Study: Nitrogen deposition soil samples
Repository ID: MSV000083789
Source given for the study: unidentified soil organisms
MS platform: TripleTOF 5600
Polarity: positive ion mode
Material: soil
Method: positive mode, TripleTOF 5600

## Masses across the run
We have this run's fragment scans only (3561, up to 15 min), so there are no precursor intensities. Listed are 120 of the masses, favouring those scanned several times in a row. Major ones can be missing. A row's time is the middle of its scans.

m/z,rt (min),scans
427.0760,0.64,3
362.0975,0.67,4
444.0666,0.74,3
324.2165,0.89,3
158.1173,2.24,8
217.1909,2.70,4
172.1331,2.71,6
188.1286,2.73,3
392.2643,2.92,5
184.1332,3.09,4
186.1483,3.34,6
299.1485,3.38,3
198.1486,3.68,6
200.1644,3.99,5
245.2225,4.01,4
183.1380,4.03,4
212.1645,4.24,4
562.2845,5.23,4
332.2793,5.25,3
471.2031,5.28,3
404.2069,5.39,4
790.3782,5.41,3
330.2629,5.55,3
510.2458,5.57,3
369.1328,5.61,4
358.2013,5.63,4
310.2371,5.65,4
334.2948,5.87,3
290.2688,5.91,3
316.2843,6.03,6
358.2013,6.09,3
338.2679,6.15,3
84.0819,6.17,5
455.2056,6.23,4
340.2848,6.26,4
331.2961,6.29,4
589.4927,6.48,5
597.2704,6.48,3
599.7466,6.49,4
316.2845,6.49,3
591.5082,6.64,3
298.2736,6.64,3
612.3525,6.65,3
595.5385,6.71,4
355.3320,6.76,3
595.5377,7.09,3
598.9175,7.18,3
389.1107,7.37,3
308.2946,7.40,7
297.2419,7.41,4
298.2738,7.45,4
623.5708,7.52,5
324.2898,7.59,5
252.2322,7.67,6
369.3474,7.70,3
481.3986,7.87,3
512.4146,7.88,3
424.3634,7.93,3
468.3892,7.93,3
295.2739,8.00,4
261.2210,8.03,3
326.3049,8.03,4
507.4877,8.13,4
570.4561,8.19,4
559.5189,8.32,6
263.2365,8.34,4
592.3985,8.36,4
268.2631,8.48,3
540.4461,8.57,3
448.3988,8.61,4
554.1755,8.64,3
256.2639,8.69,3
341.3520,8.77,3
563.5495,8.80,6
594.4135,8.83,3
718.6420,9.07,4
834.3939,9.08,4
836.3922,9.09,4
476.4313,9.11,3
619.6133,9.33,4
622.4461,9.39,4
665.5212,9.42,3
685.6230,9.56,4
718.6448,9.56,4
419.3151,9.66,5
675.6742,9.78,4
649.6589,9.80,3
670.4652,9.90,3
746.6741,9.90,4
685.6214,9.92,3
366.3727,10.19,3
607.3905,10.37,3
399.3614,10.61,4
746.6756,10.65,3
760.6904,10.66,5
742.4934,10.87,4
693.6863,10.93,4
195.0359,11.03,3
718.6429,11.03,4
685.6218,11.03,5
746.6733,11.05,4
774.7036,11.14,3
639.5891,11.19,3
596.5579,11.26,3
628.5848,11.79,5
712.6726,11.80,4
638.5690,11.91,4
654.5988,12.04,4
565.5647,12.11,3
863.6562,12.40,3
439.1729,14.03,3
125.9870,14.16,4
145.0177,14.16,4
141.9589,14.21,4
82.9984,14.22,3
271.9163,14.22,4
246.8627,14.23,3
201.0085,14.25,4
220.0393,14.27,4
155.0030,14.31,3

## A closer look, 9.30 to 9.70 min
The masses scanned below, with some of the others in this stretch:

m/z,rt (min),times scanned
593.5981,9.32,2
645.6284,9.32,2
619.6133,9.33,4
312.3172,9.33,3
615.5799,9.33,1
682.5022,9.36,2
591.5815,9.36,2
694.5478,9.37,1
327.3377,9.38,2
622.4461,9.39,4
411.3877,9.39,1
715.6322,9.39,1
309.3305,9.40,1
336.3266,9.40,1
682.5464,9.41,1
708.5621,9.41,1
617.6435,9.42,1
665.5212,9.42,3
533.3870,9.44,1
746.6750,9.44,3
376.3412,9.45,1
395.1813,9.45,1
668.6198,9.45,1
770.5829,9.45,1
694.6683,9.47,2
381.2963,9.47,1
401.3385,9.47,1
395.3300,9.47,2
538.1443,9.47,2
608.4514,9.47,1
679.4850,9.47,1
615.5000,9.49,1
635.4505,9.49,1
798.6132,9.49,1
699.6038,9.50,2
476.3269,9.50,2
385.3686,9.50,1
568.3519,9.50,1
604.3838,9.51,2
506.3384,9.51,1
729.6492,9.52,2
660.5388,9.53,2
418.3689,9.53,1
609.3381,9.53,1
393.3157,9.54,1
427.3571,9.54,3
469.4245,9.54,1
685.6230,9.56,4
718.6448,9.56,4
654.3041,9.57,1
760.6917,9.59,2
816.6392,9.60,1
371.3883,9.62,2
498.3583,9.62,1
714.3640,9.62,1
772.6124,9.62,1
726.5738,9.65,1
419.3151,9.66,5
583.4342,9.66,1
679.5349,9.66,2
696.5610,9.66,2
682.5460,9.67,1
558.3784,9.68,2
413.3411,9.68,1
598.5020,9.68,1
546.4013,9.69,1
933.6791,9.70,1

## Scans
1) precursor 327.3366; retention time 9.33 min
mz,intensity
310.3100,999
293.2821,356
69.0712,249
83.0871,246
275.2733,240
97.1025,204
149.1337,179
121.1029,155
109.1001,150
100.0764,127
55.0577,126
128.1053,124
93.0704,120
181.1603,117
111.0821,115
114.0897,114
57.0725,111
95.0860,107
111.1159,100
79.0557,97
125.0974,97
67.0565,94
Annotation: Likely formula C20H42N2O ([M+H]+, ion C20H43N2O+).
Assigned peaks:
- 69.0712 = C5H9+
- 79.0557 = C6H7+
- 83.0871 = C6H11+
- 93.0704 = C7H9+
- 95.0860 = C7H11+
- 97.1025 = C7H13+
- 100.0764 = C5H10NO+
- 109.1001 = C8H13+
- 111.0821 = C7H11O+
- 111.1159 = C8H15+
- 114.0897 = C6H12NO+
- 121.1029 = C9H13+
- 125.0974 = C8H13O+
- 128.1053 = C7H14NO+ (C13H29N lost)
- 149.1337 = C11H17+
- 310.3100 = C20H40NO+ (NH3 lost)

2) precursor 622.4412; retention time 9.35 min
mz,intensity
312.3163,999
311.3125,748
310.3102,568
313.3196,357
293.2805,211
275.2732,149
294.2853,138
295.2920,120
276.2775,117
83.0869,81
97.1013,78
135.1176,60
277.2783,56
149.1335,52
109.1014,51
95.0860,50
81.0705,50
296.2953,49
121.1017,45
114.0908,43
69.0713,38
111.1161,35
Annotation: Small ions: 149.1335 C11H17+, 135.1176 C10H15+, 109.1014 C8H13+, 97.1013 C7H13+, 95.0860 C7H11+, 83.0869 C6H11+, 81.0705 C6H9+.

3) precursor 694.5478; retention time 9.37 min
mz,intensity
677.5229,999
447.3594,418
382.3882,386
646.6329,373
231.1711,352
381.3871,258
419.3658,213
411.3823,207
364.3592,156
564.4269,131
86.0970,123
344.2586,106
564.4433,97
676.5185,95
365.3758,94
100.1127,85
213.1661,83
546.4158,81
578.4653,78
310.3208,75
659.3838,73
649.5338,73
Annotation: Neutral losses: NH3 to 677.5229. Small ions: 100.1127 C6H14N+, 86.0970 C5H12N+. Candidate ion formulas, none certain: C43H72N3O4+ 0.11.

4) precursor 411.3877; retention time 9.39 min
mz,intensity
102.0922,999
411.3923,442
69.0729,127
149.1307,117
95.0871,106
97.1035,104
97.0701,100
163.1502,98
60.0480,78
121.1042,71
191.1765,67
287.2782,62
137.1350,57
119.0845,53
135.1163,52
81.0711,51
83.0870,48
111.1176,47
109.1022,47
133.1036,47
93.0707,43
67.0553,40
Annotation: Small ions: 95.0871 C7H11+, 81.0711 C6H9+.

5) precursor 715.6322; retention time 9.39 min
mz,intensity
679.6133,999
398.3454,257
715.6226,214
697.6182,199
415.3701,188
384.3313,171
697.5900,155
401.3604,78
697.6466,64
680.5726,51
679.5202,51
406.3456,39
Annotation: Neutral losses: H2O to 697.6182, 2 H2O to 679.6133. Candidate ion formulas, none certain: C45H83N2O4+ 0.85. If right, neutral C45H82N2O4, [M+H]+. Assuming C45H83N2O4+: fragments: 697.6182 C45H81N2O3+, 679.6133 C45H79N2O2+, 415.3701 C27H47N2O+, 401.3604 C24H49O4+, 398.3454 C27H44NO+.

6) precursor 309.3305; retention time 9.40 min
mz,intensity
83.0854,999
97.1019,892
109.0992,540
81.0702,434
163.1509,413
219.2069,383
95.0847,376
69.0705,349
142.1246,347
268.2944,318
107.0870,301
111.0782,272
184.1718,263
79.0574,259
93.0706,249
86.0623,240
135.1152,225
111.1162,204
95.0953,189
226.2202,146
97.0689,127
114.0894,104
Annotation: Small ions: 107.0870 C8H11+, 97.1019 C7H13+, 93.0706 C7H9+, 83.0854 C6H11+, 81.0702 C6H9+, 69.0705 C5H9+.

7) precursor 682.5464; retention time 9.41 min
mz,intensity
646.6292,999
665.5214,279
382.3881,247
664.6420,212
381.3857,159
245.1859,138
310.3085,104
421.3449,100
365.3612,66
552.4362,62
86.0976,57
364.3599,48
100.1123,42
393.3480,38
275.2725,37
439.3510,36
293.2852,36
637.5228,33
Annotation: Best ion formula, uncertain: C37H72N5O6+. This ion alone may not settle the call.

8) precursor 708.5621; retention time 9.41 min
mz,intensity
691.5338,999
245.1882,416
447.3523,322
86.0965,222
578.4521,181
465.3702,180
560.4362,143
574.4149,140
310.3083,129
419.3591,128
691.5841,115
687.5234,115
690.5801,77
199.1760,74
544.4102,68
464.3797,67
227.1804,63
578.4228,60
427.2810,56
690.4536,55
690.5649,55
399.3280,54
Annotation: Neutral losses: NH3 to 691.5338. Small ions: 86.0965 C5H12N+. Possible markers: 86.0965 (leucine or isoleucine immonium). Candidate ion formulas, none certain: C45H74NO5+ 0.10.

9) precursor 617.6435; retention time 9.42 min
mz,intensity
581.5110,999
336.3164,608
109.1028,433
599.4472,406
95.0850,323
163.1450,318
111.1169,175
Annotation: Small ions: 111.1169 C8H15+, 109.1028 C8H13+.

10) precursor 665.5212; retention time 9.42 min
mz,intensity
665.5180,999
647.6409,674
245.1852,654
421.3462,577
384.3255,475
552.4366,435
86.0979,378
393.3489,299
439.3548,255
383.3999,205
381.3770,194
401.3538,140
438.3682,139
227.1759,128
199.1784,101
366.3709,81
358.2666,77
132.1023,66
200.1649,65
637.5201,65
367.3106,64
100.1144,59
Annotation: Likely formula C37H68N4O6 ([M+H]+, ion C37H69N4O6+).
Assigned peaks:
- 86.0979 = C5H12N+
- 132.1023 = C6H14NO2+
- 199.1784 = C11H23N2O+
- 200.1649 = C11H22NO2+
- 227.1759 = C12H23N2O2+
- 245.1852 = C12H25N2O3+
- 366.3709 = C24H48NO+
- 367.3106 = C20H39N4O2+
- 383.3999 = C24H51N2O+
- 393.3489 = C24H45N2O2+
- 401.3538 = C26H45N2O+
- 421.3462 = C25H45N2O3+
- 438.3682 = C25H48N3O3+
- 439.3548 = C25H47N2O4+
- 665.5180 = precursor

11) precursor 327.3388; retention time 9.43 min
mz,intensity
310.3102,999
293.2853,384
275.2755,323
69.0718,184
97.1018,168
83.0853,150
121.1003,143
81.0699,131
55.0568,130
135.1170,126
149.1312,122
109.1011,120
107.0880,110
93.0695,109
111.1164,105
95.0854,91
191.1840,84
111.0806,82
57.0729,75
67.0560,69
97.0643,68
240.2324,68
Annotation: Likely formula C20H42N2O ([M+H]+, ion C20H43N2O+).
Assigned peaks:
- 81.0699 = C6H9+
- 83.0853 = C6H11+
- 93.0695 = C7H9+
- 95.0854 = C7H11+
- 97.0643 = C6H9O+
- 97.1018 = C7H13+
- 109.1011 = C8H13+
- 111.0806 = C7H11O+
- 111.1164 = C8H15+
- 121.1003 = C9H13+
- 135.1170 = C10H15+
- 149.1312 = C11H17+
- 240.2324 = C15H30NO+ (C5H13N lost)
- 310.3102 = C20H40NO+ (NH3 lost)

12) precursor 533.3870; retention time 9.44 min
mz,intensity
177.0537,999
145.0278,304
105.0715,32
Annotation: Likely COc1cc(C=CC(=O)OCCCCCCCCCCCCCCCCCCCCCC(=O)O)ccc1O or a close isomer (C32H52O6, [M+H]+). Class: Cinnamic acids and derivatives.
Assigned peaks:
- 145.0278 = C9H5O2+
- 177.0537 = C10H9O3+

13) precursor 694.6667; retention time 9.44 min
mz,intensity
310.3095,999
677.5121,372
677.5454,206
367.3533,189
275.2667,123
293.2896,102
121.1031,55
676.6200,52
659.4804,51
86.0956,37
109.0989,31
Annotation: Tentatively the lipid Cer 44:1;O3 (C44H87NO4, [M+H]+).
Assigned peaks:
- 310.3095 = C20H40NO+
- 367.3533 = C24H47O2+

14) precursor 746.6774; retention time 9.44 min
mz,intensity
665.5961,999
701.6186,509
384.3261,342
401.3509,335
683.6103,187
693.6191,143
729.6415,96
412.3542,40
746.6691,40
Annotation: Best ion formula, uncertain: C46H88N3O4+. This ion alone may not settle the call.
Assigned peaks:
- 401.3509 = C26H45N2O+
- 412.3542 = C23H46N3O3+
- 665.5961 = C44H77N2O2+
- 683.6103 = C44H79N2O3+
- 701.6186 = C44H81N2O4+ (C2H7N lost)
- 746.6691 = precursor

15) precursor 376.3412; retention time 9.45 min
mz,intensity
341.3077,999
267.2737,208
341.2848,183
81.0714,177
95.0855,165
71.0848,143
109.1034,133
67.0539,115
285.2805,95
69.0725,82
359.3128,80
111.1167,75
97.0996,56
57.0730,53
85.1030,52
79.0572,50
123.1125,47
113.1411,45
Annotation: [M+NH4]+ of C21H42O4. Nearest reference: MG 18:0; the fit is partial. Belongs to monoacylglycerol.
Assigned peaks:
- 71.0848 = C5H11+
- 81.0714 = C6H9+
- 95.0855 = C7H11+
- 97.0996 = C7H13+
- 111.1167 = C8H15+
- 285.2805 = C18H37O2+ (C3H9NO2 lost)
- 341.3077 = C21H41O3+ (H2O + NH3 lost)

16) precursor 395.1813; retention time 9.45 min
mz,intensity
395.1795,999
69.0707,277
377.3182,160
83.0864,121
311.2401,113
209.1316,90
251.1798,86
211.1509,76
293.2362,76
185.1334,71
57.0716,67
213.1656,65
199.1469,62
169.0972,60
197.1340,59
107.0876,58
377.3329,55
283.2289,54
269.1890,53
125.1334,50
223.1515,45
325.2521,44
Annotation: Best ion formula, uncertain: C22H28NaO5+. This ion alone may not settle the call.
Assigned peaks:
- 57.0716 = C4H9+
- 69.0707 = C5H9+
- 83.0864 = C6H11+
- 125.1334 = C9H17+
- 185.1334 = C14H17+
- 197.1340 = C15H17+ (C7H11NaO5 lost)
- 213.1656 = C16H21+ (C6H7NaO5 lost)
- 251.1798 = C19H23+ (C3H5NaO5 lost)
- 395.1795 = precursor

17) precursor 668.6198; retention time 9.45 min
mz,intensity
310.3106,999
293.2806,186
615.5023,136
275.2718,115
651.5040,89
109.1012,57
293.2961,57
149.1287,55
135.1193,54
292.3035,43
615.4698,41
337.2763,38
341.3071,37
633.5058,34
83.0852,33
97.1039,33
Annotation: Best ion formula, uncertain: C41H82NO5+. A better scan would help confirm this.
Assigned peaks:
- 109.1012 = C8H13+
- 275.2718 = C20H35+
- 293.2806 = C20H37O+
- 310.3106 = C20H40NO+

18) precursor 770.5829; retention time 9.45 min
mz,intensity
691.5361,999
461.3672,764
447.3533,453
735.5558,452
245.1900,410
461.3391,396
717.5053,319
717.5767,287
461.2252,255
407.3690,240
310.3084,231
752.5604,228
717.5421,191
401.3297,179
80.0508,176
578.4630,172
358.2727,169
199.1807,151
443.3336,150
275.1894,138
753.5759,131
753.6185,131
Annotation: Small ions: 80.0508 C5H6N+.

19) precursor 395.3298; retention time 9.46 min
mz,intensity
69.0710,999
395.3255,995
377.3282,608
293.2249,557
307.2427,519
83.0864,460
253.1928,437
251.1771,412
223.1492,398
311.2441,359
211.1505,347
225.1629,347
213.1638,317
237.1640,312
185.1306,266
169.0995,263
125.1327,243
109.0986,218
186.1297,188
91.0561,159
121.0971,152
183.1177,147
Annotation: Best ion formula, uncertain: C28H43O+. This ion alone may not settle the call.
Assigned peaks:
- 69.0710 = C5H9+
- 83.0864 = C6H11+
- 125.1327 = C9H17+
- 169.0995 = C13H13+
- 183.1177 = C14H15+
- 185.1306 = C14H17+
- 213.1638 = C16H21+ (C12H22O lost)
- 223.1492 = C17H19+ (C11H24O lost)
- 225.1629 = C17H21+ (C11H22O lost)
- 237.1640 = C18H21+ (C10H22O lost)
- 251.1771 = C19H23+ (C9H20O lost)
- 253.1928 = C19H25+ (C9H18O lost)
- 293.2249 = C22H29+ (C6H14O lost)
- 307.2427 = C23H31+ (C5H12O lost)

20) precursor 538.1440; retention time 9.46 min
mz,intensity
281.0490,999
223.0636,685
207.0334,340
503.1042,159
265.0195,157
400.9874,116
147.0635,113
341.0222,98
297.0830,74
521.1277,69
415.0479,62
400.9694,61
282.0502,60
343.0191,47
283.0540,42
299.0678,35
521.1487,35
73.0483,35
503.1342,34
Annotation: Likely siloxane background ion.

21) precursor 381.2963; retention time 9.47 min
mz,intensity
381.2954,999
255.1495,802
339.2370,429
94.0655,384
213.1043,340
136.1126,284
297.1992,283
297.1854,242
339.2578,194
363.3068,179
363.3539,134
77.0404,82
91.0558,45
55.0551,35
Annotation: Appears at about the same time as scan 15, and together they fit one molecule, C21H42O4, as [M+NH4]+ there and [M+Na]+ here. That would make the ion C21H42NaO4+.

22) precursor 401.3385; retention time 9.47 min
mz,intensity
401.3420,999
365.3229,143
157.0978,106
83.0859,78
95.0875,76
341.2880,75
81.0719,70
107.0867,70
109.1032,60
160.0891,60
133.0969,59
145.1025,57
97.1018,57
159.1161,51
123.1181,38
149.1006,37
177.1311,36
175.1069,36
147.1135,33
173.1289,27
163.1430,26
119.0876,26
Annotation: Ion formula C27H45O2+; adduct and structure open.

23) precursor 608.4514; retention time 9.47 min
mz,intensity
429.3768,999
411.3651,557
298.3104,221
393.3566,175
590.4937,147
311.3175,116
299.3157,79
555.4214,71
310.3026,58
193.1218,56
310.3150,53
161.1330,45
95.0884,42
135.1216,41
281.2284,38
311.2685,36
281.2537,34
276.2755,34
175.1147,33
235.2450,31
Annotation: Best ion formula, uncertain: C35H62NO7+.
Assigned peaks:
- 161.1330 = C12H17+
- 193.1218 = C12H17O2+
- 298.3104 = C19H40NO+
- 411.3651 = C29H47O+ (C6H15NO6 lost)
- 429.3768 = C29H49O2+ (C6H13NO5 lost)
- 555.4214 = C32H59O7+ (C3H3N lost)

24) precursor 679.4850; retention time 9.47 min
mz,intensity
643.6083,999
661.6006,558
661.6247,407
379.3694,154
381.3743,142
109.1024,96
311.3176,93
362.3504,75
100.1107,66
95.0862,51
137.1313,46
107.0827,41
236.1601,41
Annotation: Small ions: 109.1024 C8H13+, 100.1107 C6H14N+, 95.0862 C7H11+.

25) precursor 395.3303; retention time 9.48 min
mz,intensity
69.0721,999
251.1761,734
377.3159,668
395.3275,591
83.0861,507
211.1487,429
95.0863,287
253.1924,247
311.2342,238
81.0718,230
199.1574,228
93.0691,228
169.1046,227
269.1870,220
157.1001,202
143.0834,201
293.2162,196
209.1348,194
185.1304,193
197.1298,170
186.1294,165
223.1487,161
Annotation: Best ion formula, uncertain: C28H43O+. This ion alone may not settle the call.

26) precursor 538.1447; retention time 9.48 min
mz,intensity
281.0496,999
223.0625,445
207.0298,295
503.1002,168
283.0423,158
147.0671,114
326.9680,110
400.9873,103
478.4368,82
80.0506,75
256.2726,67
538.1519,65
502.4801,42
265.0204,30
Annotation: Likely siloxane background ion.

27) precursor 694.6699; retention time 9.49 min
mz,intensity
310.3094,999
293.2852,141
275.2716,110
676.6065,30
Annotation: Candidate ion formulas, none certain: C44H88NO4+ 0.79. Assuming C44H88NO4+: fragment formulas: 310.3094 C20H40NO+, 293.2852 C20H37O+, 275.2716 C20H35+.

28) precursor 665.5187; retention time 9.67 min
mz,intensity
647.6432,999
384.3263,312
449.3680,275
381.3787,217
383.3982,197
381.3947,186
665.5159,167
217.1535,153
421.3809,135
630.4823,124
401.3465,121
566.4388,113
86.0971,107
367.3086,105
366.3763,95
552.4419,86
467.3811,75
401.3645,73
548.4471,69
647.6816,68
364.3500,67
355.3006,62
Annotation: Best ion formula, uncertain: C37H69N4O6+. A better scan would help confirm this.
Assigned peaks:
- 86.0971 = C5H12N+
- 217.1535 = C10H21N2O3+
- 355.3006 = C25H39O+
- 366.3763 = C24H48NO+
- 367.3086 = C20H39N4O2+
- 381.3947 = C23H49N4+
- 383.3982 = C24H51N2O+
- 384.3263 = C26H42NO+
- 401.3465 = C21H45N4O3+
- 421.3809 = C26H49N2O2+
- 449.3680 = C22H49N4O5+
- 548.4471 = C32H58N3O4+ (C5H11NO2 lost)
- 566.4388 = C33H60NO6+ (C4H9N3 lost)
- 630.4823 = C37H64N3O5+ (H2O + NH3 lost)
- 665.5159 = precursor

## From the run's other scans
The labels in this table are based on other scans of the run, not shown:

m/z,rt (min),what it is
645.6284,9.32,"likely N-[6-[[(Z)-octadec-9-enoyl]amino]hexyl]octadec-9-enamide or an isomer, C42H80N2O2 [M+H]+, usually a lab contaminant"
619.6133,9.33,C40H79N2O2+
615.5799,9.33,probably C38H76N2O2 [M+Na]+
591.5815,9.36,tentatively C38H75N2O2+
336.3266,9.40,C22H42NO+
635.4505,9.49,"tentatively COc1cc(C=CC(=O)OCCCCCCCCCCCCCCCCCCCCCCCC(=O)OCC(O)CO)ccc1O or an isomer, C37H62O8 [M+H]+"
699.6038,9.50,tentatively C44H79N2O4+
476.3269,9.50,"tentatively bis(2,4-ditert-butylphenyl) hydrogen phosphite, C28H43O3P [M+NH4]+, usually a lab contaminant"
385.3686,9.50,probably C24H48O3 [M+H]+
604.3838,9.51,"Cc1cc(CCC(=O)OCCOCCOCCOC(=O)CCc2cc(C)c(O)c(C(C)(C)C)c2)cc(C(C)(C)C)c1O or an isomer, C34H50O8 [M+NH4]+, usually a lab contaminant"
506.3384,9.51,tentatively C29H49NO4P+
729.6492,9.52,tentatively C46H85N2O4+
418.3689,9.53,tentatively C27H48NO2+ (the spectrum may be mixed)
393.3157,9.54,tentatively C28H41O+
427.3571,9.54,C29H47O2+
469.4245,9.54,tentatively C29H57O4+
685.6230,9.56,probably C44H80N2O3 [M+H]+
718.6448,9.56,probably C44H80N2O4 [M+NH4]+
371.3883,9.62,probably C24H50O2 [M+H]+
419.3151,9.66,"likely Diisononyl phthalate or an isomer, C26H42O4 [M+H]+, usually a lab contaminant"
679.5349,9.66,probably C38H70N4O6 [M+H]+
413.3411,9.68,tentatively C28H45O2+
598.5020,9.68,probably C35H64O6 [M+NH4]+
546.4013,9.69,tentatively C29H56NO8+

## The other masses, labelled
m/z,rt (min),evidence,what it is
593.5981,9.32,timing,probably [M+H]+ of the molecule that gives 615.5799 (C38H76N2O2)
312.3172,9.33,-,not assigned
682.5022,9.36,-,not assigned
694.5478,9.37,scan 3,not assigned
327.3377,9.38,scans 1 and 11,probably C20H42N2O [M+H]+
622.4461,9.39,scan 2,not assigned
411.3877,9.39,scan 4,not assigned
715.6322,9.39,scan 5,not assigned
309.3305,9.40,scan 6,not assigned
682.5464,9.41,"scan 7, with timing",probably [M+NH4]+ of the molecule that gives 665.5212 (C37H68N4O6)
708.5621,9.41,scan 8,not assigned
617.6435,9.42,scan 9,not assigned
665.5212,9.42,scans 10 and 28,probably C37H68N4O6 [M+H]+
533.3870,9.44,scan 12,"likely COc1cc(C=CC(=O)OCCCCCCCCCCCCCCCCCCCCCC(=O)O)ccc1O or an isomer, C32H52O6 [M+H]+"
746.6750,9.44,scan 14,tentatively C46H88N3O4+
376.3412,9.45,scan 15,"tentatively MG 18:0 or an isomer, C21H42O4 [M+NH4]+"
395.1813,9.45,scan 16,tentatively C22H28NaO5+
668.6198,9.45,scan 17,tentatively C41H82NO5+
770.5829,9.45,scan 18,not assigned
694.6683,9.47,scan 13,"tentatively Cer 44:1;O3, C44H87NO4 [M+H]+"
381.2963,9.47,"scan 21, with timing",probably [M+Na]+ of the molecule that gives 376.3412 (tentatively MG 18:0 or an isomer)
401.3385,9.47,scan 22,probably C27H45O2+
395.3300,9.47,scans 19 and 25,tentatively C28H43O+
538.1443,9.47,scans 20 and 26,probably a siloxane background ion
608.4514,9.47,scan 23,tentatively C35H62NO7+
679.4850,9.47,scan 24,not assigned
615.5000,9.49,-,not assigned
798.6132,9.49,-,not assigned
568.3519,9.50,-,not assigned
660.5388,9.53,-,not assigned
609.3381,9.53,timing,"probably [M+Na]+ of the molecule that gives 604.3838 (C34H50O8), usually a lab contaminant"
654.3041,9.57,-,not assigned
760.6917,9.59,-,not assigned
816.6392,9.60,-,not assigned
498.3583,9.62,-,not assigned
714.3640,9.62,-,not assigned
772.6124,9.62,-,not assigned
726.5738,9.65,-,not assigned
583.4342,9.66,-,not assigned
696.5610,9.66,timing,probably [M+NH4]+ of the molecule that gives 679.5349 (C38H70N4O6)
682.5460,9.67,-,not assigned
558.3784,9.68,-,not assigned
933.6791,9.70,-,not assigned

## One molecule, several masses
- At 9.33 min, 2 masses probably come from one molecule, C38H76N2O2: 615.5799 [M+Na]+ and 593.5981 [M+H]+.
- At 9.42 min, 2 masses probably come from one molecule, C37H68N4O6: 665.5212 [M+H]+ and 682.5464 [M+NH4]+.
- At 9.45 min, 2 masses probably come from one molecule, tentatively MG 18:0 or an isomer (C21H42O4): 376.3412 [M+NH4]+ and 381.2963 [M+Na]+.
- At 9.51 min, 2 masses probably come from one molecule, Cc1cc(CCC(=O)OCCOCCOCCOC(=O)CCc2cc(C)c(O)c(C(C)(C)C)c2)cc(C(C)(C)C)c1O or an isomer (C34H50O8), usually a lab contaminant: 604.3838 [M+NH4]+ and 609.3381 [M+Na]+.
- At 9.66 min, 2 masses probably come from one molecule, C38H70N4O6: 679.5349 [M+H]+ and 696.5610 [M+NH4]+.